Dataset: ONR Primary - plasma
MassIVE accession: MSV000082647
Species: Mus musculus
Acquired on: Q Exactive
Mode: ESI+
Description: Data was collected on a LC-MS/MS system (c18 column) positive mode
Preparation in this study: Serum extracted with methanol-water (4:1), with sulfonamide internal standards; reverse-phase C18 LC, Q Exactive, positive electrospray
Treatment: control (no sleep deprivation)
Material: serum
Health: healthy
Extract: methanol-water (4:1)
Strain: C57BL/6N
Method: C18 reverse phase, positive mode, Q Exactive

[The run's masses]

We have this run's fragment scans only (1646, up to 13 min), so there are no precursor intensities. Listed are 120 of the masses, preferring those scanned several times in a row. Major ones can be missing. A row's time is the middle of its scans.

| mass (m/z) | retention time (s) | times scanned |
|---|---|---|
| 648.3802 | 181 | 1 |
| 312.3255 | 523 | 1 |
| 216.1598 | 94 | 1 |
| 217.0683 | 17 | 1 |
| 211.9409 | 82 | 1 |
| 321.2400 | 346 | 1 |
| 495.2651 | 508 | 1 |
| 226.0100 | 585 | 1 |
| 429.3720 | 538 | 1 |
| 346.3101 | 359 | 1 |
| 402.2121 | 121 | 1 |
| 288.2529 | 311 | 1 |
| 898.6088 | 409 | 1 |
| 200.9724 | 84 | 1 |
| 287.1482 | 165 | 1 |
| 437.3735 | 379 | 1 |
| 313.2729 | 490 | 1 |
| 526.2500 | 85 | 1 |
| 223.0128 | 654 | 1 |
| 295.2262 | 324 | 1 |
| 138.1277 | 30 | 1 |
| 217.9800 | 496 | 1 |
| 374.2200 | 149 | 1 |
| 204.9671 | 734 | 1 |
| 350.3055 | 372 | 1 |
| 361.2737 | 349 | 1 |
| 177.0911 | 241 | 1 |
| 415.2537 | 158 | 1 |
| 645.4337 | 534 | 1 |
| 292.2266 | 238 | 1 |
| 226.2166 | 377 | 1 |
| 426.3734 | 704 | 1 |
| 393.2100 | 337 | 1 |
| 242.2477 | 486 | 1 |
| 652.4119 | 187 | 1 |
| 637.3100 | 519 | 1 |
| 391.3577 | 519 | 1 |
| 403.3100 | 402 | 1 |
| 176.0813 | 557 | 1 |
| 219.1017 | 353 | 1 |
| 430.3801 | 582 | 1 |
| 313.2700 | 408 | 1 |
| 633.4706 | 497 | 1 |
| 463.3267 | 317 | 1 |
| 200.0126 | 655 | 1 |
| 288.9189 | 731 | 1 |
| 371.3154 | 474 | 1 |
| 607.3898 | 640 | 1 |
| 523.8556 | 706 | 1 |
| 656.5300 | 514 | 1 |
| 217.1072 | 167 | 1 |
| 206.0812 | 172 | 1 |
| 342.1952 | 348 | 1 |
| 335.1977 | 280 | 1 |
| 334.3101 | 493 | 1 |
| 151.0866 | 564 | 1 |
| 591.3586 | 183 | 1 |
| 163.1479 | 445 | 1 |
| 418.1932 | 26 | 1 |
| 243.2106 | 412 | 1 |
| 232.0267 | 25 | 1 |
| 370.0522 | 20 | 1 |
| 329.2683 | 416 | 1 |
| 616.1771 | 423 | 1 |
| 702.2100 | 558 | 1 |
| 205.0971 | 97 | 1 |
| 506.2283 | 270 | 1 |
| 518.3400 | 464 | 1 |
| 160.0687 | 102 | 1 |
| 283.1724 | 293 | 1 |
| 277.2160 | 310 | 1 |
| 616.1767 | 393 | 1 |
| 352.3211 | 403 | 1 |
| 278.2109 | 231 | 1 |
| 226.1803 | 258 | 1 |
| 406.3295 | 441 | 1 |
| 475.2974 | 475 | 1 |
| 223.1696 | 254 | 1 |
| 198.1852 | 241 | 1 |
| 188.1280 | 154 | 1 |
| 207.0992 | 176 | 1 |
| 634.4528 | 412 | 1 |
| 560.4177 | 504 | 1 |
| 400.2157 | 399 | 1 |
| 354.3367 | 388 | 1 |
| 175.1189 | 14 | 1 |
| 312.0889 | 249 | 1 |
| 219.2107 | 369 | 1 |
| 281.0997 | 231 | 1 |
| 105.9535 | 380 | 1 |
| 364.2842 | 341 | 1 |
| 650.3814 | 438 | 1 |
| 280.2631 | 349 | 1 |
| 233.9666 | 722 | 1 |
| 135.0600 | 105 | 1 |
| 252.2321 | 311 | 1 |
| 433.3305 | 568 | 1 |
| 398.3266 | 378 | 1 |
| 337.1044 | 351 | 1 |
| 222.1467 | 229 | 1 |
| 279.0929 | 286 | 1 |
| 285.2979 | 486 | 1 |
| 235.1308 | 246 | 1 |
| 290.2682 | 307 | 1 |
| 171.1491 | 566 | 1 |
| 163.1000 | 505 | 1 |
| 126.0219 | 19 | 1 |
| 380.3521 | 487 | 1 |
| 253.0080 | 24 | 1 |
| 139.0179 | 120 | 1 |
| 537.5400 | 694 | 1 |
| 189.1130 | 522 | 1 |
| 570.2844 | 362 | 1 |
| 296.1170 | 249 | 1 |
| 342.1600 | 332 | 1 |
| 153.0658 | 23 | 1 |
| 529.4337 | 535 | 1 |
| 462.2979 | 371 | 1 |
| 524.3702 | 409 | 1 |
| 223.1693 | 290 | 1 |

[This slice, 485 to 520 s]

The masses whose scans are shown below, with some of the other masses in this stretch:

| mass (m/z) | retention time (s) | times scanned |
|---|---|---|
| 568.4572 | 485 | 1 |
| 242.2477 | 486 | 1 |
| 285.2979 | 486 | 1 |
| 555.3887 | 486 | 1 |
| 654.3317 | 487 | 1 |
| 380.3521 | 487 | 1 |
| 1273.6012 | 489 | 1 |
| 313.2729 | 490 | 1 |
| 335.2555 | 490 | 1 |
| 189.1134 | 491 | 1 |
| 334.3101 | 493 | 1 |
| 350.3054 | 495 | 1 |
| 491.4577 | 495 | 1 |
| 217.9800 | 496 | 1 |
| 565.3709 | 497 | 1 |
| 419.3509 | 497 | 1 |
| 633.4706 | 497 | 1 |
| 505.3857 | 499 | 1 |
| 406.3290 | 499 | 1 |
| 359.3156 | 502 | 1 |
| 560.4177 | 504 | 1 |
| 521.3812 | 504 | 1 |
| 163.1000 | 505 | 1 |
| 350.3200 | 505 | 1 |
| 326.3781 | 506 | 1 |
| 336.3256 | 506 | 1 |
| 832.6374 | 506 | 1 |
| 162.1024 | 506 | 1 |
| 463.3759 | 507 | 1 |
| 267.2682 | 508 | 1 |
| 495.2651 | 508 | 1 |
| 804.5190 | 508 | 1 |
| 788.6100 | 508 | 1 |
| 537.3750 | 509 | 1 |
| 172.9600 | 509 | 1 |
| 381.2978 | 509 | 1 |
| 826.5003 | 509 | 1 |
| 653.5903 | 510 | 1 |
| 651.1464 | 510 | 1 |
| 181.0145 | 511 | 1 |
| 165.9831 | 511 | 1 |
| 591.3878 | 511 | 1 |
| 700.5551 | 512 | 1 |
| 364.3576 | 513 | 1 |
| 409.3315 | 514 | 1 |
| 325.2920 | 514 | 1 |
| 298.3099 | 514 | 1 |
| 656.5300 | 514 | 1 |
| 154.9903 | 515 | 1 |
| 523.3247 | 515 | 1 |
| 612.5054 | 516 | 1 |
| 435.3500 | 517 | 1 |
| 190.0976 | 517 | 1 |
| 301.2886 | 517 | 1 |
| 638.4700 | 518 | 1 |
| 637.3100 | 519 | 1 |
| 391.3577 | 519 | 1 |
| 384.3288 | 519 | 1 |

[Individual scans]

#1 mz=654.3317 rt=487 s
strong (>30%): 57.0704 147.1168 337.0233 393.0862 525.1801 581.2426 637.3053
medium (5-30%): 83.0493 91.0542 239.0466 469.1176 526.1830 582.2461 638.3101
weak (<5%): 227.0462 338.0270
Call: Tentatively CC(C)(C)c1ccc(OP2(=O)OCC3(CO2)COP(=O)(Oc2ccc(C(C)(C)C)cc2C(C)(C)C)OC3)c(C(C)(C)C)c1 (C33H50O8P2, [M+NH4]+). Estimated probability 0.63.
Candidates for C33H50O8P2 [M+NH4]+, with the chance of each: CC(C)(C)c1ccc(OP2(=O)OCC3(CO2)COP(=O)(Oc2ccc(C(C)(C)C)cc2C(C)(C)C)OC3)c(C(C)(C)C)c1, p=63%; not listed, p=37%

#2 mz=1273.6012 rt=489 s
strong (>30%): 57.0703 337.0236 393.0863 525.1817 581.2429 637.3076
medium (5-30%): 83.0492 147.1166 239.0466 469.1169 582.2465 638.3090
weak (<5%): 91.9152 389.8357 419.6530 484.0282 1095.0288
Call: Appears at about the same time as scan 1, and the two masses fit one molecule, C33H50O8P2, as [M+NH4]+ there and [2M+H]+ here. Without that clue: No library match. No confident formula. Fragments with one fitting formula: 147.1166 C11H15+, 83.0492 C5H7O+, 57.0703 C4H9+.

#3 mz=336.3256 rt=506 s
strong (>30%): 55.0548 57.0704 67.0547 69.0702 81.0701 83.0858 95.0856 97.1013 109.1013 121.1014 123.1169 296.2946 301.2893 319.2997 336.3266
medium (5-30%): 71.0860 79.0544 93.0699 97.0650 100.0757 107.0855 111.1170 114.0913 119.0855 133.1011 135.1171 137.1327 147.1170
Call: A weak lead: FA 22:2 amide, C22H41NO, [M+H]+. Estimated probability 0.92.

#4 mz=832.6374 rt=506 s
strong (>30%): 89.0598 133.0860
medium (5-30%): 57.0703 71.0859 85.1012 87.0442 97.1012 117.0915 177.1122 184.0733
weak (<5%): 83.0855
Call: C42H90NO14+; most likely C42H86O14 as [M+NH4]+. No structure assigned. Estimated probability 0.86.
Candidates for C42H86O14 [M+NH4]+, with the chance of each: CCCCCCCCCCCCCCCCOCCOCCOCCOCCOCCOCCOCCOCCOCCOCCOCCOCCOCCO, p=46%; not listed, p=54%

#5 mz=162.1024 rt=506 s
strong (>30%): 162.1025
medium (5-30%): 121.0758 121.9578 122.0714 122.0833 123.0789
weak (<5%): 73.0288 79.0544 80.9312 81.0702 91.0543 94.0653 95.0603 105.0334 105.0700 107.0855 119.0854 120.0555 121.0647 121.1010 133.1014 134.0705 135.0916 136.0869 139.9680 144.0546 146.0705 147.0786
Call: Ion formula probably C9H12N3+.

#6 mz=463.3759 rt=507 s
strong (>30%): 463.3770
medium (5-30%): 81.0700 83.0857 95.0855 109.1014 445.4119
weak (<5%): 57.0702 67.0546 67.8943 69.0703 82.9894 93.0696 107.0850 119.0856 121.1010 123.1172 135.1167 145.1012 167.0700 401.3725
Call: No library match. No confident formula. Fragments with one fitting formula: 109.1014 C8H13+, 95.0855 C7H11+, 83.0857 C6H11+, 81.0700 C6H9+, 57.0702 C4H9+.

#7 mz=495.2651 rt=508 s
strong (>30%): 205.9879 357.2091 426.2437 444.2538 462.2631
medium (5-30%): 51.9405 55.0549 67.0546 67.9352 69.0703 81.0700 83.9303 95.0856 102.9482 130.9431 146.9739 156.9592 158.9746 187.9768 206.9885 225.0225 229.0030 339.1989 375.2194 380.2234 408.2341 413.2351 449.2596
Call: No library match. No confident formula. Fragments with one fitting formula: 95.0856 C7H11+, 81.0700 C6H9+, 69.0703 C5H9+, 67.0546 C5H7+, 55.0549 C4H7+.

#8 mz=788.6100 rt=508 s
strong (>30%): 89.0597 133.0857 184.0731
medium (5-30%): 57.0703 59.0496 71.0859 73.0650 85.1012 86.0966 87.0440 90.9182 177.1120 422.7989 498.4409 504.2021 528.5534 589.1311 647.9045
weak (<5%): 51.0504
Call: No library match. No confident formula. Fragments with one fitting formula: 133.0857 C6H13O3+, 89.0597 C4H9O2+, 87.0440 C4H7O2+, 71.0859 C5H11+, 59.0496 C3H7O+. Often a marker: 133.0857 (polyethylene glycol unit), 89.0597 (polyethylene glycol unit); isomers are possible.

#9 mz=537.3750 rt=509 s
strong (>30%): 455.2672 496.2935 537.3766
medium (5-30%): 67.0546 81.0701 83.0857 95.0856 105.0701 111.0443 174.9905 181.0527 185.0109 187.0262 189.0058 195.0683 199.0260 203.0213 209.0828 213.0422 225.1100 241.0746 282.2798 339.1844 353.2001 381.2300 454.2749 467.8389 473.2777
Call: Composition C29H54NaO7+; not identified further. A better scan would help confirm this. Much of the strong signal is not assigned to this ion.

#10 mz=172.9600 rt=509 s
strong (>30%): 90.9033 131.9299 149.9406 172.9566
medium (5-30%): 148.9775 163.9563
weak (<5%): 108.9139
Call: Likely inorganic or metal-containing ion. Estimated probability 0.80.

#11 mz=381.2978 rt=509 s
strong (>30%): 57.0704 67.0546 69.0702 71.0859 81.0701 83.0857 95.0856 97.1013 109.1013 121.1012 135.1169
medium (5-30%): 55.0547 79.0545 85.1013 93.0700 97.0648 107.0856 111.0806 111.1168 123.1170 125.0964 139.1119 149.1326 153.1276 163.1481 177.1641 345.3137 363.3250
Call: Assigned product ions: 109.1013 C8H13+, 95.0856 C7H11+, 83.0857 C6H11+, 81.0701 C6H9+, 69.0702 C5H9+, 57.0704 C4H9+. Ion formula probably C23H41O4+.

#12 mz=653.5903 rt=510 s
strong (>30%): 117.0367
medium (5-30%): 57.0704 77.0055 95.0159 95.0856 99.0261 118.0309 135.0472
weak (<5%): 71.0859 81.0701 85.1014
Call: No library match. Candidate ion formulas, none certain: C41H81O3S+ 0.31. Fragments with one fitting formula: 95.0856 C7H11+, 57.0704 C4H9+.

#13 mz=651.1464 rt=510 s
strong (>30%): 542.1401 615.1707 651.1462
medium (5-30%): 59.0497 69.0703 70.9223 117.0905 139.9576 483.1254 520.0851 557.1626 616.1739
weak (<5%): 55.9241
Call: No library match. No confident formula. Precursor loses HCl to 615.1707. Fragments with one fitting formula: 69.0703 C5H9+, 59.0497 C3H7O+.

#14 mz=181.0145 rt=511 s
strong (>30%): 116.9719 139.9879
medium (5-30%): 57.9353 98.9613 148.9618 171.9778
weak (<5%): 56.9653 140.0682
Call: Likely inorganic or metal-containing ion. Estimated probability 0.80.

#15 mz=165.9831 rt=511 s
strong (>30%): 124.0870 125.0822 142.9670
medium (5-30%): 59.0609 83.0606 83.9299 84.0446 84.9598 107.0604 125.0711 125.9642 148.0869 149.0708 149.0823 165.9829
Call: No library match. No confident formula.

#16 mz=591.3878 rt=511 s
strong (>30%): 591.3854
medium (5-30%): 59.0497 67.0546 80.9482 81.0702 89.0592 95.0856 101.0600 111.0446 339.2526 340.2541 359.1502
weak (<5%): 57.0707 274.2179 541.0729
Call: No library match. No confident formula. Fragments with one fitting formula: 101.0600 C5H9O2+, 95.0856 C7H11+, 89.0592 C4H9O2+, 81.0702 C6H9+, 59.0497 C3H7O+. Often a marker: 89.0592 (polyethylene glycol unit); isomers are possible.

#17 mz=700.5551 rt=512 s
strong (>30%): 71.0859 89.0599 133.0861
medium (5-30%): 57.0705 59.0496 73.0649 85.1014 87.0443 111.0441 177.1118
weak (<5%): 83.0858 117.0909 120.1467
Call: [M+NH4]+ of C36H74O11; a weak lead is CCCCCCCCCCCCCCCCOCCOCCOCCOCCOCCOCCOCCOCCOCCOCCO or something close to it. Estimated probability 0.52. Likely class: Organooxygen compounds.
Candidates for C36H74O11 [M+NH4]+, with the chance of each: CCCCCCCCCCCCCCCCOCCOCCOCCOCCOCCOCCOCCOCCOCCOCCO, p=40%; not listed, p=60%

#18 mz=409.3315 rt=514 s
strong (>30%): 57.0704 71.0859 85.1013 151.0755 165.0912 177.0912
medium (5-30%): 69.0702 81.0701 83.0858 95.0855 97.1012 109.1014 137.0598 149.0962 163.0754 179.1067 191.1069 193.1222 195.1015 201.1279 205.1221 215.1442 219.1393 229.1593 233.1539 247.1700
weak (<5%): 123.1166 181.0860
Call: Ion formula probably C25H45O4+. A better scan would help confirm this. Estimated probability 0.74.

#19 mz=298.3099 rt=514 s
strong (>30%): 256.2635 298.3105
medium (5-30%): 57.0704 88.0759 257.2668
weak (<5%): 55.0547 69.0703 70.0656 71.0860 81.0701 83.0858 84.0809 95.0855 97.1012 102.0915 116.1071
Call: C19H40NO+; most likely C19H39NO as [M+H]+. No structure assigned. Estimated probability 0.87.

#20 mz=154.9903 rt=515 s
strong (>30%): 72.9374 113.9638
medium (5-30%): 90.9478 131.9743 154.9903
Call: Likely inorganic or metal-containing ion. Estimated probability 0.80.

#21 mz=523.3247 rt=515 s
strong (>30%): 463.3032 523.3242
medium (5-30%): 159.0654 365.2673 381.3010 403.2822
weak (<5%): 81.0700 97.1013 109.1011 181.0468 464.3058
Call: Assigned product ions: 463.3032 C25H44NaO6+, 403.2822 C23H40NaO4+, 381.3010 C23H41O4+, 181.0468 C7H10NaO4+, 159.0654 C7H11O4+, 81.0700 C6H9+. C27H48NaO8+; most likely C27H48O8 as [M+Na]+. No structure assigned. Estimated probability 0.97.

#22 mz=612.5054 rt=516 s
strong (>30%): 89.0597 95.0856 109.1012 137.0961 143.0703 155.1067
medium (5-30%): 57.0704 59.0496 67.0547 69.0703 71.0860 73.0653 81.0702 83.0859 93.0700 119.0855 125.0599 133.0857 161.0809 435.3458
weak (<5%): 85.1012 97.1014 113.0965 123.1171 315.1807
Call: C32H70NO9+; most likely C32H66O9 as [M+NH4]+. No structure assigned. Estimated probability 0.89. Likely class: Organooxygen compounds. A better scan would help confirm this.
Candidates for C32H66O9 [M+NH4]+, with the chance of each: CCCCCCCCCCCCCCCCOCCOCCOCCOCCOCCOCCOCCOCCO, p=49%; not listed, p=51%

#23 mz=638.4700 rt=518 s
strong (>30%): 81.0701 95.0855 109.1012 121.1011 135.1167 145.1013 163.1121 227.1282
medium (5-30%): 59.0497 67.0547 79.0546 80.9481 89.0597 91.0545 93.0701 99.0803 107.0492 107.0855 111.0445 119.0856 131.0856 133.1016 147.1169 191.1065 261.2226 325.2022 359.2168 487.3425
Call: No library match. No confident formula. Fragments with one fitting formula: 163.1121 C11H15O+, 135.1167 C10H15+, 121.1011 C9H13+, 95.0855 C7H11+, 81.0701 C6H9+.

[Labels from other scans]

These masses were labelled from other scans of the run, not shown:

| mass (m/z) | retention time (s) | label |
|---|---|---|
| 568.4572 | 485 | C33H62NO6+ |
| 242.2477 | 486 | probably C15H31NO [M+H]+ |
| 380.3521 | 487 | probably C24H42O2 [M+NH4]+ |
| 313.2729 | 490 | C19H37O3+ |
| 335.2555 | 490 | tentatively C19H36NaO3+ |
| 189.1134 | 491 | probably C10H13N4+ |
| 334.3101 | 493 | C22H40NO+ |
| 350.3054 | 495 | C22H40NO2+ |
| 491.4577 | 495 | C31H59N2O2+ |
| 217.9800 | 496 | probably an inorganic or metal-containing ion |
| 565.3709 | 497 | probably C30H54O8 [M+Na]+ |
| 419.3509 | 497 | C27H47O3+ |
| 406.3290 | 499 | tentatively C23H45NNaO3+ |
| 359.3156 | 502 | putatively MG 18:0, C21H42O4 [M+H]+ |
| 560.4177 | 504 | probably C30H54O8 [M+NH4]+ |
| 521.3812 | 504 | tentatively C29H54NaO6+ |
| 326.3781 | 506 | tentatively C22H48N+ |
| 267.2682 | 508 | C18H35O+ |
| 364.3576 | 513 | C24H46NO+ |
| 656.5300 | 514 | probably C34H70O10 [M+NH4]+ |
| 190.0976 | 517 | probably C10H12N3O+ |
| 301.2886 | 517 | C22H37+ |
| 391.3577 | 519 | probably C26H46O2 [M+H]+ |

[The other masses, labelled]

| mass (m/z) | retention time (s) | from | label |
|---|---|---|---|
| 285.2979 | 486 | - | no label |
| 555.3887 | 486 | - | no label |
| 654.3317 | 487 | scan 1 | tentatively CC(C)(C)c1ccc(OP2(=O)OCC3(CO2)COP(=O)(Oc2ccc(C(C)(C)C)cc2C(C)(C)C)OC3)c(C(C)(C)C)c1, C33H50O8P2 [M+NH4]+, usually a lab contaminant |
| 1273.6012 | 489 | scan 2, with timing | probably [2M+H]+ of the molecule that gives 654.3317 (C33H50O8P2), usually a lab contaminant |
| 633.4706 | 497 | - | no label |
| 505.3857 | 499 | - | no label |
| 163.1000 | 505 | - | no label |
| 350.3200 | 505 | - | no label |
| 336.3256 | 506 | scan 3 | tentatively FA 22:2 amide, C22H41NO [M+H]+, usually a lab contaminant |
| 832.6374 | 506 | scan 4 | probably C42H86O14 [M+NH4]+ |
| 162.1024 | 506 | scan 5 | tentatively C9H12N3+ |
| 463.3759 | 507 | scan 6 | no label |
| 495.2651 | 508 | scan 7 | no label |
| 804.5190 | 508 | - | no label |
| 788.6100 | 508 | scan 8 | no label |
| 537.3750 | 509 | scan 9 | probably C29H54NaO7+ (the spectrum may be mixed) |
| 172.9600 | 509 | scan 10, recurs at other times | probably an inorganic or metal-containing ion (perhaps background, or a peak's tail) |
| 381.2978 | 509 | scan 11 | tentatively C23H41O4+ |
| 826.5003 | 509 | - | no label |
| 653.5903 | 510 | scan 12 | no label |
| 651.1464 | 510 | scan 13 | no label |
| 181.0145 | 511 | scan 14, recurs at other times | probably an inorganic or metal-containing ion (perhaps background, or a peak's tail) |
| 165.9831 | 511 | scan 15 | no label |
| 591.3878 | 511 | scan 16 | no label |
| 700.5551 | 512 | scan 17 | tentatively CCCCCCCCCCCCCCCCOCCOCCOCCOCCOCCOCCOCCOCCOCCOCCO or an isomer, C36H74O11 [M+NH4]+, usually a lab contaminant |
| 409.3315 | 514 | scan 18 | tentatively C25H45O4+ |
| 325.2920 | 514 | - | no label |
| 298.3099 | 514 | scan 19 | probably C19H39NO [M+H]+ |
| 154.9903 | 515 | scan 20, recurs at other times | probably an inorganic or metal-containing ion (perhaps background, or a peak's tail) |
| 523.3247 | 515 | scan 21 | probably C27H48O8 [M+Na]+ |
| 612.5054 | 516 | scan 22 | probably C32H66O9 [M+NH4]+ |
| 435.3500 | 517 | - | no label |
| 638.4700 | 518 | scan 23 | no label |
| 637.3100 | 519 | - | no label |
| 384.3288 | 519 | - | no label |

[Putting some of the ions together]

- At 487 s, 2 masses probably come from one molecule, tentatively CC(C)(C)c1ccc(OP2(=O)OCC3(CO2)COP(=O)(Oc2ccc(C(C)(C)C)cc2C(C)(C)C)OC3)c(C(C)(C)C)c1 (C33H50O8P2), usually a lab contaminant: 654.3317 [M+NH4]+ and 1273.6012 [2M+H]+.